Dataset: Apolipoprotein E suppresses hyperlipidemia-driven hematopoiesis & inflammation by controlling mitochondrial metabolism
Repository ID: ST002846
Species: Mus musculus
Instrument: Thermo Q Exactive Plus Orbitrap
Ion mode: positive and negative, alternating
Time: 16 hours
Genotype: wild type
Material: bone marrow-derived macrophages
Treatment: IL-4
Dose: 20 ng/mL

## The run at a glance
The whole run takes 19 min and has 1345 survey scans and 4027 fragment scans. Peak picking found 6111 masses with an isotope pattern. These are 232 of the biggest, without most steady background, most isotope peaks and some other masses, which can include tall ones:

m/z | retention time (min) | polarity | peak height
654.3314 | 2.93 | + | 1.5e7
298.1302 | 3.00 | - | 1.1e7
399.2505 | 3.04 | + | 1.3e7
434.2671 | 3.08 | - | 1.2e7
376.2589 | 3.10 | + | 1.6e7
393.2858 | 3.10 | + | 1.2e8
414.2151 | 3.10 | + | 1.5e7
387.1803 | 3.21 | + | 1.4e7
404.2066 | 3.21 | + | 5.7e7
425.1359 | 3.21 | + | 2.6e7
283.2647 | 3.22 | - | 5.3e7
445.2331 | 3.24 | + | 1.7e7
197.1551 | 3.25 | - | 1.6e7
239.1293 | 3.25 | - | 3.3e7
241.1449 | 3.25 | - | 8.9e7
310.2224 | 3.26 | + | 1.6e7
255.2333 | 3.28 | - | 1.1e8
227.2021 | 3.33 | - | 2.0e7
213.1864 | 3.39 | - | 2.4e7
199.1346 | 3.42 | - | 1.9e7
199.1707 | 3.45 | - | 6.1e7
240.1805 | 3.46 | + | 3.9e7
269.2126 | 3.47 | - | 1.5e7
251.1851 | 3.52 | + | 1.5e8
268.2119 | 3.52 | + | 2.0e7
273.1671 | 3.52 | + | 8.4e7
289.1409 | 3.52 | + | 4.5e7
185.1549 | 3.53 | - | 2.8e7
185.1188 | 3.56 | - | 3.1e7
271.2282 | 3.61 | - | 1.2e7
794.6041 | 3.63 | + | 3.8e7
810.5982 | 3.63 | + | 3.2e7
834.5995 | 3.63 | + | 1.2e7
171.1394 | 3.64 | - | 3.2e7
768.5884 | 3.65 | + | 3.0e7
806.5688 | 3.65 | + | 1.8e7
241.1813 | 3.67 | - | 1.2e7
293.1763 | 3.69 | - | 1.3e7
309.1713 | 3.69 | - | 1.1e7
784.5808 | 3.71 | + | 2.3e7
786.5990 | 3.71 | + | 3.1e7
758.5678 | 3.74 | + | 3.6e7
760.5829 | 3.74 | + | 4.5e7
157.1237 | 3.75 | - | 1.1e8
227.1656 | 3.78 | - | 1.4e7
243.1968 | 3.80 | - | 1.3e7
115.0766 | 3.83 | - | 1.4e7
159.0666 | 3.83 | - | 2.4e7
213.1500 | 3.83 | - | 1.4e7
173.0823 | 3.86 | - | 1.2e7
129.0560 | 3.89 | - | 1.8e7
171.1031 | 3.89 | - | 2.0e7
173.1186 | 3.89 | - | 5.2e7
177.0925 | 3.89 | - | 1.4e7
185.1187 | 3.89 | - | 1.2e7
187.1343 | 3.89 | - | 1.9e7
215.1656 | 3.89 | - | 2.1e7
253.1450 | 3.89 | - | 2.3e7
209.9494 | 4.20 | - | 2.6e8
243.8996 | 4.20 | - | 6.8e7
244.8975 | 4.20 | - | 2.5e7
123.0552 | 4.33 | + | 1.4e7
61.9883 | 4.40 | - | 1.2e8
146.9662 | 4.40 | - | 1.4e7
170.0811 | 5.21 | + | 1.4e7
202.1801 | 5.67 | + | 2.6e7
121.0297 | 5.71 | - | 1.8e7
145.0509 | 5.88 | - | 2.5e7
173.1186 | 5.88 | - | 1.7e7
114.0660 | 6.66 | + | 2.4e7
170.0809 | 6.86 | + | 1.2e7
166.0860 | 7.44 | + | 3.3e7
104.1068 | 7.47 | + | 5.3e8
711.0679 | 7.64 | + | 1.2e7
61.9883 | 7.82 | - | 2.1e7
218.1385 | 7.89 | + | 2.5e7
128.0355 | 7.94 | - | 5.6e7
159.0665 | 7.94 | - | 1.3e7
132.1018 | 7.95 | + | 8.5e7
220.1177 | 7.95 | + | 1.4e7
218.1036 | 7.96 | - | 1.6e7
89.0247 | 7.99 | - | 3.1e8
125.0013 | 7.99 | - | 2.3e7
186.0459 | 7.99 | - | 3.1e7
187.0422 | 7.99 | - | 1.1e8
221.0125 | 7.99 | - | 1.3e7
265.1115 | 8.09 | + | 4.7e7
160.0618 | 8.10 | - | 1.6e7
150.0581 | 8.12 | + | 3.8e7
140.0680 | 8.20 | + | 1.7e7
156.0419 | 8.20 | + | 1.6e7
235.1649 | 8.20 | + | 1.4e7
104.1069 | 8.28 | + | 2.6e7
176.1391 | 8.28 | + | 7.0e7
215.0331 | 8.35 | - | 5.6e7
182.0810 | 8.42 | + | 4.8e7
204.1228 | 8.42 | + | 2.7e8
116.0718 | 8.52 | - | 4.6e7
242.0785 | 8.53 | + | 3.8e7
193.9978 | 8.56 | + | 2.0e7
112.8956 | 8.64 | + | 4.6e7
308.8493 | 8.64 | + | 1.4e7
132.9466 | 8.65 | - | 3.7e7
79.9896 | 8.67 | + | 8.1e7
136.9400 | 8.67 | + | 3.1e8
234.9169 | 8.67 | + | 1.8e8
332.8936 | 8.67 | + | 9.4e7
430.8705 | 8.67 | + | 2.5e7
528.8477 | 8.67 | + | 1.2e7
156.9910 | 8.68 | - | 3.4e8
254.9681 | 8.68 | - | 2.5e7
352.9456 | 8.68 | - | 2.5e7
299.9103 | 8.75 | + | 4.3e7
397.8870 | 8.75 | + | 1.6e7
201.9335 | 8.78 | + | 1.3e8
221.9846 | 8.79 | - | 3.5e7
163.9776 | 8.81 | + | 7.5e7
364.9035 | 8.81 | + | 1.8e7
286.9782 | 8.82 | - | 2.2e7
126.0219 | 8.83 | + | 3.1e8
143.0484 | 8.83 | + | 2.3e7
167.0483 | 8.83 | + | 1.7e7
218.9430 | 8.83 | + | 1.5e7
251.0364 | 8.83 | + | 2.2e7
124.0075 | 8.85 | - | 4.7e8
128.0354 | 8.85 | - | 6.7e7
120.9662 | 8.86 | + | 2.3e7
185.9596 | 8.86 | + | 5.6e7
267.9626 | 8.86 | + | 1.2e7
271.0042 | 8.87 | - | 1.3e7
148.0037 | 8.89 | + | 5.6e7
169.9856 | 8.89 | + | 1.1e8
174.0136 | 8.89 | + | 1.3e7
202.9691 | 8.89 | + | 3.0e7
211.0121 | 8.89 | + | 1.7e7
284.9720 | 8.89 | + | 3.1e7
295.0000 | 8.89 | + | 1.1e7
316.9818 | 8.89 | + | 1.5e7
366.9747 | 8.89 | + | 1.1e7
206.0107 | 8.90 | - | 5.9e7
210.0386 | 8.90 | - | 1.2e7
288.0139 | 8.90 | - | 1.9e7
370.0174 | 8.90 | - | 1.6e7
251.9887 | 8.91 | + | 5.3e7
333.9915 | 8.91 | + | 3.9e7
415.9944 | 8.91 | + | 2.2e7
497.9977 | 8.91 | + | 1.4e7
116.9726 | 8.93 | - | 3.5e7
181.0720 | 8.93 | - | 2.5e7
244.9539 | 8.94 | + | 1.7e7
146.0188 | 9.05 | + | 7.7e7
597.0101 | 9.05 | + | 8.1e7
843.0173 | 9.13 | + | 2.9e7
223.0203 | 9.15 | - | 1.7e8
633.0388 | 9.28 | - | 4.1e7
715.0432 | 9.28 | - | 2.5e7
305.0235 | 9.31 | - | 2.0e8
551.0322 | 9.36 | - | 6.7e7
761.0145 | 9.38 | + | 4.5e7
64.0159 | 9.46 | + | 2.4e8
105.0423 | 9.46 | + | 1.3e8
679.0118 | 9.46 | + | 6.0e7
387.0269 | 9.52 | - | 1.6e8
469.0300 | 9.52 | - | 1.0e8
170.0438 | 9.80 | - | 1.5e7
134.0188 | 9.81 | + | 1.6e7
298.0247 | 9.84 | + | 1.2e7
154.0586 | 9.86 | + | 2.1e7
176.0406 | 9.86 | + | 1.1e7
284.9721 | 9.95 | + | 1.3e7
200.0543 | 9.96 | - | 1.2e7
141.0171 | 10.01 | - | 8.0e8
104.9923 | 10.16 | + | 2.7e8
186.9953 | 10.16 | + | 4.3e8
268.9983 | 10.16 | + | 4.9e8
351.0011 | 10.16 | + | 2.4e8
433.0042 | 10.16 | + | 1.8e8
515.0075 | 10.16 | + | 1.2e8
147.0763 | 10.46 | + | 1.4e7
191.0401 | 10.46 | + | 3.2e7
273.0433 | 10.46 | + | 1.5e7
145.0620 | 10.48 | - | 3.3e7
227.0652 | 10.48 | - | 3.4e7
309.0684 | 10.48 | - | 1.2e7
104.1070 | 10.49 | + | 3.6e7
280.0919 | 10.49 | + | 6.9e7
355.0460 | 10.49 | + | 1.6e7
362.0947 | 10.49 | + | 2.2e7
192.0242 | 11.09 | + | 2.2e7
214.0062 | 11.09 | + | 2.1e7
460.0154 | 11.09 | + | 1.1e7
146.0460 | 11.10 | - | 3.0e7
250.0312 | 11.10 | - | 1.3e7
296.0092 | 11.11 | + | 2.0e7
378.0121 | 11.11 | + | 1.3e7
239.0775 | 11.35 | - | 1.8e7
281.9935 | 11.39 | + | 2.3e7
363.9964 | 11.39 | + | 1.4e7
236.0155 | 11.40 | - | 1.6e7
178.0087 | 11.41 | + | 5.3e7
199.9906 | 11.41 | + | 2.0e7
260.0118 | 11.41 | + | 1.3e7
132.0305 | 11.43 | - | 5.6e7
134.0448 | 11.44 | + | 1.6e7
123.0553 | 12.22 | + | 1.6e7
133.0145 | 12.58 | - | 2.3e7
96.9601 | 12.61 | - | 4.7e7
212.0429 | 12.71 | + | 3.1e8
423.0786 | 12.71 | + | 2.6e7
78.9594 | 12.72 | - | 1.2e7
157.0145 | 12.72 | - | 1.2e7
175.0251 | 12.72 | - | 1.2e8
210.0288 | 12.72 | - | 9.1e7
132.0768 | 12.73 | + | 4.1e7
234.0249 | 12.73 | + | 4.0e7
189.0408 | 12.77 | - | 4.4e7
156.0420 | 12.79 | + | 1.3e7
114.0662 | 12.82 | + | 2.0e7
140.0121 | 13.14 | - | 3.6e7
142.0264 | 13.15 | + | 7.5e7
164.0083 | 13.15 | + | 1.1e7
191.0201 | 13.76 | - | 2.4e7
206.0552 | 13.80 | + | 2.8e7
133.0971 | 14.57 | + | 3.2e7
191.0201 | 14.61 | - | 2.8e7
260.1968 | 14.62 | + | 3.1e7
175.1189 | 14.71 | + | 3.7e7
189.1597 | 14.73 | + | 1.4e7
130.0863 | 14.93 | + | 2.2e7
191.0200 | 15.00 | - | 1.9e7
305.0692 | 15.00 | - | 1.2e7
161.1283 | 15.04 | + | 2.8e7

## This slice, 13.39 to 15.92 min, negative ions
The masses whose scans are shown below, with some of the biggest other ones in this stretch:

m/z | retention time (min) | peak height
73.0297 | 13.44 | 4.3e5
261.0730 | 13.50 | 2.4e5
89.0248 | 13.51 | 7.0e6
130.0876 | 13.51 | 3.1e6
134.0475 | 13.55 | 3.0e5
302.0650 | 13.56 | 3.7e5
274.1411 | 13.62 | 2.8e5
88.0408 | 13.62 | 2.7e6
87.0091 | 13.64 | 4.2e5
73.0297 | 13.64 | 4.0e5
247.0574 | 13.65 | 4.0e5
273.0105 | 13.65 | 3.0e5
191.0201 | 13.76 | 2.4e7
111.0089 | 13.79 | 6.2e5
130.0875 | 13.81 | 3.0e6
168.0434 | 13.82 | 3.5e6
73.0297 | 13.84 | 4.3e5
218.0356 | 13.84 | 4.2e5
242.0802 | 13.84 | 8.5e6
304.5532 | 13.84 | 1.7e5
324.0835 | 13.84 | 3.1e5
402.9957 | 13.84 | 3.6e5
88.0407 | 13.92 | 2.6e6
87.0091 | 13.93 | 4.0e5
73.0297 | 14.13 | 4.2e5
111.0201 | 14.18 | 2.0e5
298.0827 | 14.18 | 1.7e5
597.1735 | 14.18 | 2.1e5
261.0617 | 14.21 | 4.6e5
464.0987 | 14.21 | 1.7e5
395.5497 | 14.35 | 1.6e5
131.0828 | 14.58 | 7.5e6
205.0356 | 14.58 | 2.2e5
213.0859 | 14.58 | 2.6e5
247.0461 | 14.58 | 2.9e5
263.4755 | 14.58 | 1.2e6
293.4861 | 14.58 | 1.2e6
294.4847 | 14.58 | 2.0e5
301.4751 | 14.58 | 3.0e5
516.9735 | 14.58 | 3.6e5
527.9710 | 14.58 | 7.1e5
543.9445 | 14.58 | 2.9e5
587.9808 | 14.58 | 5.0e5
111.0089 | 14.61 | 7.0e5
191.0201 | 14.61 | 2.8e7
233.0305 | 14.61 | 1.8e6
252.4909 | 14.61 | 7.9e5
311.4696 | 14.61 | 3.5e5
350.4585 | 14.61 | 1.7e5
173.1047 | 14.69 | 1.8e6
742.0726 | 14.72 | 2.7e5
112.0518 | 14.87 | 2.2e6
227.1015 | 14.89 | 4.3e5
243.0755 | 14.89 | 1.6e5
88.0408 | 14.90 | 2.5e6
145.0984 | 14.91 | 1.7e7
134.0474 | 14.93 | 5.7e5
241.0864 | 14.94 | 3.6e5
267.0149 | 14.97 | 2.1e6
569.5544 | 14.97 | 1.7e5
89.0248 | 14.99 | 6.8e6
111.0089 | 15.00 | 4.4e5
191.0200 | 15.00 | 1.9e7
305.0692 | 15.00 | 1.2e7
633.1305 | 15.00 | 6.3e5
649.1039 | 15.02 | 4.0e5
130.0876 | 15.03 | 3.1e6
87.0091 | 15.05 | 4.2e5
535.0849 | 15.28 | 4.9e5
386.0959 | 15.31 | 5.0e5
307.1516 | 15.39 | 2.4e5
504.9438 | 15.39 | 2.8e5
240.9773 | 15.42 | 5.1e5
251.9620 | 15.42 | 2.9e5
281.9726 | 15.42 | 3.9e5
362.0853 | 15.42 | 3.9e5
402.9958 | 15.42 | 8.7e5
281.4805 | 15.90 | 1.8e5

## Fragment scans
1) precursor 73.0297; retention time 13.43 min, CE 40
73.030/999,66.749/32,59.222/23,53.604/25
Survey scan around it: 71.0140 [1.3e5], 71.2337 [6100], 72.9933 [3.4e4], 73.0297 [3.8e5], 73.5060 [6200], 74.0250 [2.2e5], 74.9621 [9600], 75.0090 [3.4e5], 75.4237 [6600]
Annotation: The ion is C3H5O2-. A better scan would help confirm this.

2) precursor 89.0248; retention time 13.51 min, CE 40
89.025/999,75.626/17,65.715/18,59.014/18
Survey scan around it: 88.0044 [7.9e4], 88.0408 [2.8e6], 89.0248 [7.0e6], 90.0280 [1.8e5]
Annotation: The ion is C3H5O3-. A better scan would help confirm this.

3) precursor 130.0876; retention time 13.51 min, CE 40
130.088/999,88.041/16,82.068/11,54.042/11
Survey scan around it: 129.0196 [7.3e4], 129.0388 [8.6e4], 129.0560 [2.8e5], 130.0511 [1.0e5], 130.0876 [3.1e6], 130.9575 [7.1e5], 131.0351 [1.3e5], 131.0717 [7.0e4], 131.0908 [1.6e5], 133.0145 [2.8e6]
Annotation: The ion is C6H12NO2-.

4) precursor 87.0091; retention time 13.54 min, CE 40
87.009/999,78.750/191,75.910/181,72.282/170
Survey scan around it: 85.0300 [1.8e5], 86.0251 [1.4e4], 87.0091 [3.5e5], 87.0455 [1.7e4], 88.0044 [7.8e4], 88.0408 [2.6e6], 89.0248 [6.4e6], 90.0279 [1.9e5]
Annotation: Best ion formula, uncertain: C3H3O3-. This ion alone may not settle the call.

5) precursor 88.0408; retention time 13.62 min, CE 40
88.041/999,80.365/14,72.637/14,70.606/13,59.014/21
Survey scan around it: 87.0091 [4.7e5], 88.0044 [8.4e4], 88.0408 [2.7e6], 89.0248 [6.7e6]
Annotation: Best ion formula, uncertain: C3H6NO2-. Possibly formed in the source.

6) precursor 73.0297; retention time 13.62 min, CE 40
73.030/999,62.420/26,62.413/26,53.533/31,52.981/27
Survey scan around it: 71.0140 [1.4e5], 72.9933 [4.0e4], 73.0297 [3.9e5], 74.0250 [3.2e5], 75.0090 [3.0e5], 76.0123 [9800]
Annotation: Best ion formula, uncertain: C3H5O2-. Possibly formed in the source.

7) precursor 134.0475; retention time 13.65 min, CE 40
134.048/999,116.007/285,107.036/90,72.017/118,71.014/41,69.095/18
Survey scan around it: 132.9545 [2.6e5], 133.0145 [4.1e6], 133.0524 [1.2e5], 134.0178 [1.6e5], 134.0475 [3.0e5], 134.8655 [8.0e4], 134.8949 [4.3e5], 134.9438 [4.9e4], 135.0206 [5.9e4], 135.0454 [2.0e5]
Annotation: The ion is C5H4N5-.

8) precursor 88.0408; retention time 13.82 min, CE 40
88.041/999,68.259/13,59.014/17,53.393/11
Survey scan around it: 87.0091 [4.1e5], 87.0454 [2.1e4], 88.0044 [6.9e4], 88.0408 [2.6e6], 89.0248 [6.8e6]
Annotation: Best ion formula, uncertain: C3H6NO2-. Possibly formed in the source.

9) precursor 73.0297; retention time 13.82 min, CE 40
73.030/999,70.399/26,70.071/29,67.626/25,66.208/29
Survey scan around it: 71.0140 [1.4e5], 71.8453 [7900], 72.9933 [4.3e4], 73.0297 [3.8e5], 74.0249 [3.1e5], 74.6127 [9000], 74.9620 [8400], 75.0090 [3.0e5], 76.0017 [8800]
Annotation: Best ion formula, uncertain: C3H5O2-. Possibly formed in the source.

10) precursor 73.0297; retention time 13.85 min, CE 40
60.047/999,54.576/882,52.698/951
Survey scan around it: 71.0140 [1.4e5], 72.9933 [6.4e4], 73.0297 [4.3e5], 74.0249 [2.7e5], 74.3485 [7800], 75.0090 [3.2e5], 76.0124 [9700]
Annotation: The ion is C3H5O2-. Possibly formed in the source. Some main peaks are unassigned, so the spectrum may be mixed.

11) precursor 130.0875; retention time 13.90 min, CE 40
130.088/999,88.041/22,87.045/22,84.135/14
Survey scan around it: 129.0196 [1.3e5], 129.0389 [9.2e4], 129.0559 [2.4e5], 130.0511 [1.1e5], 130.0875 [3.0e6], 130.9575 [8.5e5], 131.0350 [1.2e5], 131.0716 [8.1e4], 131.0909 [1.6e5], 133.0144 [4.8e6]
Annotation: The ion is C6H12NO2-. Confidence 1.00. Class: Carboxylic acids and derivatives.
Assigned peaks: m/z 130.088 C6H12NO2- (precursor); m/z 88.041 C3H6NO2- (loss of C3H6); m/z 87.045 C4H7O2- (loss of C2H5N)

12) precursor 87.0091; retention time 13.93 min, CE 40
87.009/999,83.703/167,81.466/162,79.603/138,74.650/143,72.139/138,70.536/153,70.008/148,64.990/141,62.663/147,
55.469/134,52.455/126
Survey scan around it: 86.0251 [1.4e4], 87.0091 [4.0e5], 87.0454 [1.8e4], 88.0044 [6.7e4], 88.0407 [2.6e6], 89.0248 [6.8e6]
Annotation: Best ion formula, uncertain: C3H3O3-. A better scan would help confirm this. Some main peaks are unassigned, so the spectrum may be mixed.

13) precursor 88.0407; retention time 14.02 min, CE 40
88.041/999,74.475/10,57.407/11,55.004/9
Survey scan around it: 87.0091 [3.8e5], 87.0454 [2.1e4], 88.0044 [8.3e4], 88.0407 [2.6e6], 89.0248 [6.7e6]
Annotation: Best ion formula, uncertain: C3H6NO2-. A better scan would help confirm this.

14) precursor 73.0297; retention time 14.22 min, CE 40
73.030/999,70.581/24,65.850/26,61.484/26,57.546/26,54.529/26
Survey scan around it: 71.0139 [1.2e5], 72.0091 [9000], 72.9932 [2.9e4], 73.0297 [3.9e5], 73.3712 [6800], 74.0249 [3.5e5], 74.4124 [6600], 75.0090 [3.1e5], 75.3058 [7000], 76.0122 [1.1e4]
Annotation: The ion is C3H5O2-. Possibly formed in the source.

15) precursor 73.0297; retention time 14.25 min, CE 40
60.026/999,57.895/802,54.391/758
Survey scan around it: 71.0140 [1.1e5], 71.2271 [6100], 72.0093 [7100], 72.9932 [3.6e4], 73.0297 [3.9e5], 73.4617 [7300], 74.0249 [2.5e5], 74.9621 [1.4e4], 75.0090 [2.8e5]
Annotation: The ion is C3H5O2-. Possibly formed in the source. Some main peaks are unassigned, so the spectrum may be mixed.

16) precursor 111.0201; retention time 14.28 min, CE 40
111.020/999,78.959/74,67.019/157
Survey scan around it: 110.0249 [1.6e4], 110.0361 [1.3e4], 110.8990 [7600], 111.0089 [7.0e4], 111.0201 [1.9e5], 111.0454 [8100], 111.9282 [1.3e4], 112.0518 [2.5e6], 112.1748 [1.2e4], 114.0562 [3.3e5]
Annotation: The ion is C4H3N2O2-.

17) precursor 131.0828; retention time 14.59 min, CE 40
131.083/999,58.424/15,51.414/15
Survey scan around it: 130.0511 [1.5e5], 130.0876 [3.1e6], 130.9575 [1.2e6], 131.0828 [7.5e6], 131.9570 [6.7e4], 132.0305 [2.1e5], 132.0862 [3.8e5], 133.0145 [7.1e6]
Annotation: The ion is C5H11N2O2-. A better scan would help confirm this.

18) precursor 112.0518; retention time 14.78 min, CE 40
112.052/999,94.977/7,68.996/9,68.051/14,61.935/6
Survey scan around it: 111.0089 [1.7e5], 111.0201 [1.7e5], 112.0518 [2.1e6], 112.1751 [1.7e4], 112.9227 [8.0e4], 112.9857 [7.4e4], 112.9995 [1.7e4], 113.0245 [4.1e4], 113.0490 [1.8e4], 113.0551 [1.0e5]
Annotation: C4H6N3O-; most likely C4H7N3O as [M-H]-. No structure assigned.

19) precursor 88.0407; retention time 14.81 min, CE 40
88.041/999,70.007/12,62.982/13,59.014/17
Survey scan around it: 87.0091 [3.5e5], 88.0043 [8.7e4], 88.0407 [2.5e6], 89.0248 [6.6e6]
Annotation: Best ion formula, uncertain: C3H6NO2-. Confidence 0.68.
Assigned peaks: m/z 88.041 C3H6NO2- (precursor); m/z 59.014 C2H3O2- (loss of CH3N)

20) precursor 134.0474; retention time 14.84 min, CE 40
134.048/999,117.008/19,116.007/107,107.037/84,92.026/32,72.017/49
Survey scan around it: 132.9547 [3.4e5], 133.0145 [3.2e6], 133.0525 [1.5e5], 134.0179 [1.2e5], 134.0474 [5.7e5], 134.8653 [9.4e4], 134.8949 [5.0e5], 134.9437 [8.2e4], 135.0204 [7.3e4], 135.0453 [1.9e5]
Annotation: The ion is C5H4N5-.

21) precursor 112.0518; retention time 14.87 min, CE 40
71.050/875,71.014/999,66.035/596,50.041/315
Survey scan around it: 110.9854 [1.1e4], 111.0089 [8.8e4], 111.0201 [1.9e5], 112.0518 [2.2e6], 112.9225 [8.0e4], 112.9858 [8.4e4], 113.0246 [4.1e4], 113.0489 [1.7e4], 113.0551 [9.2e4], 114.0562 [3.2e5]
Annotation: The ion is C4H6N3O-. A better scan would help confirm this.

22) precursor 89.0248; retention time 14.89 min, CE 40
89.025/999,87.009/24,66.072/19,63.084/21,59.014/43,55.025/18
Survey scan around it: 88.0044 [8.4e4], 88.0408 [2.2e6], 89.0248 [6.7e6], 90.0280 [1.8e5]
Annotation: C3H5O3-; most likely C3H6O3 as [M-H]-. No structure assigned.

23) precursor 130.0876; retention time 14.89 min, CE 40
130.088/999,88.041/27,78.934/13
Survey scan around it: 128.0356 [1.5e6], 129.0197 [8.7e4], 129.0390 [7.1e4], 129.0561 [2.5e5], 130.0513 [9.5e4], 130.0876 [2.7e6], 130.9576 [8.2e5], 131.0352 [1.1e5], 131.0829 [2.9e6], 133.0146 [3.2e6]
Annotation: The ion is C6H12NO2-. A better scan would help confirm this. Confidence 0.97.
Assigned peaks: m/z 130.088 C6H12NO2- (precursor); m/z 88.041 C3H6NO2- (loss of C3H6)

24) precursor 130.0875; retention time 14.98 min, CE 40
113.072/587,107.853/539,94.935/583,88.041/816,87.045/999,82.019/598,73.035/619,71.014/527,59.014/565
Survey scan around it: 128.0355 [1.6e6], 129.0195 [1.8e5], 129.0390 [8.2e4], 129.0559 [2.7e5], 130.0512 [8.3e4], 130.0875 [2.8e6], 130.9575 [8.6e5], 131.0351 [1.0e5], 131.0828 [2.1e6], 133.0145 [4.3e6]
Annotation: The ion is C6H12NO2-. Some main peaks are unassigned, so the spectrum may be mixed.

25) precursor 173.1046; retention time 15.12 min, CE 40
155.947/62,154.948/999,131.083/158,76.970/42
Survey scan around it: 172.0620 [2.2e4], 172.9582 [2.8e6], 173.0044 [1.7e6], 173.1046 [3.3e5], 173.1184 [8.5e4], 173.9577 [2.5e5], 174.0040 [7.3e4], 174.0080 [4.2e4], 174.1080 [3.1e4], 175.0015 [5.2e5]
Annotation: Best ion formula, uncertain: C6H13N4O2-. A better scan would help confirm this. Some main peaks are unassigned, so the spectrum may be mixed. The spectrum may be mixed.

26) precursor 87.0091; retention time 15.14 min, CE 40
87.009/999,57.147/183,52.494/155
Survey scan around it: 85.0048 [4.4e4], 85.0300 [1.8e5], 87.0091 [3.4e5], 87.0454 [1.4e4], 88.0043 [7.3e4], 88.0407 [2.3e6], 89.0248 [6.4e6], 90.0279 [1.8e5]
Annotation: Best ion formula, uncertain: C3H3O3-. This ion alone may not settle the call.

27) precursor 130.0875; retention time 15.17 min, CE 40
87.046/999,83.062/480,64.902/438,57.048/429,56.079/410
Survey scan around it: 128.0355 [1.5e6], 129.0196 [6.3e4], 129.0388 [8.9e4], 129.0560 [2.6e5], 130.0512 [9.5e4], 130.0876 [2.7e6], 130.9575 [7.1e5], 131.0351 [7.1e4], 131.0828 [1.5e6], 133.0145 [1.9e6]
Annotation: The ion is C6H12NO2-. Some main peaks are unassigned, so the spectrum may be mixed.

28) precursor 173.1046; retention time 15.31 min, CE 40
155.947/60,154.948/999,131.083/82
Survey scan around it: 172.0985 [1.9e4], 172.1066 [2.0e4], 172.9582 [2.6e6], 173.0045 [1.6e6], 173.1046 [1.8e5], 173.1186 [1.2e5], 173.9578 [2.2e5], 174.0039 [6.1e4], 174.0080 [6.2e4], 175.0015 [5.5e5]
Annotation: C6H13N4O2-; most likely C6H14N4O2 as [M-H]-. No structure assigned. Some main peaks are unassigned, so the spectrum may be mixed. The spectrum may be mixed.

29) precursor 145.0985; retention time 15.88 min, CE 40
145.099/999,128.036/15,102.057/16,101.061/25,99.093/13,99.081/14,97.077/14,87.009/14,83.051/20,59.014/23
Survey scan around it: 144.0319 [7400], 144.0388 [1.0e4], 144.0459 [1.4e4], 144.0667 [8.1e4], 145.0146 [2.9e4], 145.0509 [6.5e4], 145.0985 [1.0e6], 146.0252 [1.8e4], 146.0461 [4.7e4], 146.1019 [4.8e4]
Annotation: The ion is C6H13N2O2-. Confidence 1.00.
Assigned peaks: m/z 145.099 C6H13N2O2- (precursor); m/z 102.057 C4H8NO2- (loss of C2H5N); m/z 101.061 C5H9O2- (loss of CH4N2); m/z 99.093 C5H11N2- (loss of CH2O2); m/z 97.077 C5H9N2- (loss of CH4O2); m/z 83.051 C5H7O- (loss of CH6N2O); m/z 59.014 C2H3O2- (loss of C4H10N2)

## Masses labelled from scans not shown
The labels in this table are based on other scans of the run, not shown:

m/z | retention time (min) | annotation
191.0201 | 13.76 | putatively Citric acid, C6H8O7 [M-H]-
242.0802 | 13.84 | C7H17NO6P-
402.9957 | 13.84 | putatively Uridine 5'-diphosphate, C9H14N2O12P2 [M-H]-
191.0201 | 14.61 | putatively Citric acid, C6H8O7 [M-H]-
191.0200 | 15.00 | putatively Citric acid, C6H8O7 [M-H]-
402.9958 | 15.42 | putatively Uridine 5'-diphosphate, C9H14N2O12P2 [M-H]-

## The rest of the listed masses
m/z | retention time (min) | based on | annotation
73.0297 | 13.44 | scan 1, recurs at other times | probably C3H5O2- (perhaps background, or a peak's tail)
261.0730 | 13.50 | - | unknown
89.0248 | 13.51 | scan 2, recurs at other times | probably C3H5O3- (perhaps background, or a peak's tail)
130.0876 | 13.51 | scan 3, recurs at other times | probably C6H12NO2- (perhaps background, or a peak's tail)
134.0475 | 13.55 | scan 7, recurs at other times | probably C5H4N5- (perhaps background, or a peak's tail)
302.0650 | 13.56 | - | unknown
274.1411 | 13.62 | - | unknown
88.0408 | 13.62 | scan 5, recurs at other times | tentatively C3H6NO2- (perhaps background, or a peak's tail)
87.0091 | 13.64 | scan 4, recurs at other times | tentatively C3H3O3- (perhaps background, or a peak's tail)
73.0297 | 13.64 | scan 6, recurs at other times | tentatively C3H5O2- (perhaps background, or a peak's tail)
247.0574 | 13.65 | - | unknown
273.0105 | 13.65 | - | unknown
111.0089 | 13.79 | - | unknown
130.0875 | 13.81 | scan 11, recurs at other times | C6H12NO2- (perhaps background, or a peak's tail)
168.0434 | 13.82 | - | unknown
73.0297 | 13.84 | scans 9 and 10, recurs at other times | tentatively C3H5O2- (perhaps background, or a peak's tail)
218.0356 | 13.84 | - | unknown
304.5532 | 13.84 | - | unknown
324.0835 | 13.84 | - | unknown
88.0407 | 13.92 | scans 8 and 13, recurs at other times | tentatively C3H6NO2- (perhaps background, or a peak's tail)
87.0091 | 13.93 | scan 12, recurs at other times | tentatively C3H3O3- (the spectrum may be mixed) (perhaps background, or a peak's tail)
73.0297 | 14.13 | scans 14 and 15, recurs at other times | probably C3H5O2- (perhaps background, or a peak's tail)
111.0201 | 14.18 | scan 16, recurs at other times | probably C4H3N2O2- (perhaps background, or a peak's tail)
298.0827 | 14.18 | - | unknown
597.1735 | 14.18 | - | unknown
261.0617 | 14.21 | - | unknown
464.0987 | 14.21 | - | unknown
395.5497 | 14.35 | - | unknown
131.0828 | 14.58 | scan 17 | probably C5H11N2O2-
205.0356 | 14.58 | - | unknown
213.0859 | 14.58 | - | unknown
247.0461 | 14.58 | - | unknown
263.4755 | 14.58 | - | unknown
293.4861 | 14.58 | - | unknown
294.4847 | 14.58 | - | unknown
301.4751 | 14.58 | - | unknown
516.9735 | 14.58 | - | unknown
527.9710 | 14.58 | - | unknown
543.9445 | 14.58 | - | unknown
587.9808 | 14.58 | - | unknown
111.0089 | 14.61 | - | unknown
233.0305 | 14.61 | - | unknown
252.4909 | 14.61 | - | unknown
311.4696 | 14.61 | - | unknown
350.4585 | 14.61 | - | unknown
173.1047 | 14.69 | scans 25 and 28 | probably C6H14N4O2 [M-H]- (the spectrum may be mixed)
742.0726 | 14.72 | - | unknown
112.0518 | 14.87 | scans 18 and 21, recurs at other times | probably C4H7N3O [M-H]- (perhaps background, or a peak's tail)
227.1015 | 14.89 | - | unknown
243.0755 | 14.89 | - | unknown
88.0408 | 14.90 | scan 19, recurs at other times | tentatively C3H6NO2- (perhaps background, or a peak's tail)
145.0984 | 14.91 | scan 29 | C6H13N2O2-
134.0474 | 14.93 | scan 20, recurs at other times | probably C5H4N5- (perhaps background, or a peak's tail)
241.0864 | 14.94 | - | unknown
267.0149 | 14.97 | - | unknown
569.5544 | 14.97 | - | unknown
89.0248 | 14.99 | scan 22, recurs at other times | probably C3H6O3 [M-H]- (perhaps background, or a peak's tail)
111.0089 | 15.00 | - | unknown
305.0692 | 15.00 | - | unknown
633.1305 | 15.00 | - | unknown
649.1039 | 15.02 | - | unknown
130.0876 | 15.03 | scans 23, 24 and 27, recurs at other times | probably C6H12NO2- (perhaps background, or a peak's tail)
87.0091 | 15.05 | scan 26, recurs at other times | tentatively C3H3O3- (perhaps background, or a peak's tail)
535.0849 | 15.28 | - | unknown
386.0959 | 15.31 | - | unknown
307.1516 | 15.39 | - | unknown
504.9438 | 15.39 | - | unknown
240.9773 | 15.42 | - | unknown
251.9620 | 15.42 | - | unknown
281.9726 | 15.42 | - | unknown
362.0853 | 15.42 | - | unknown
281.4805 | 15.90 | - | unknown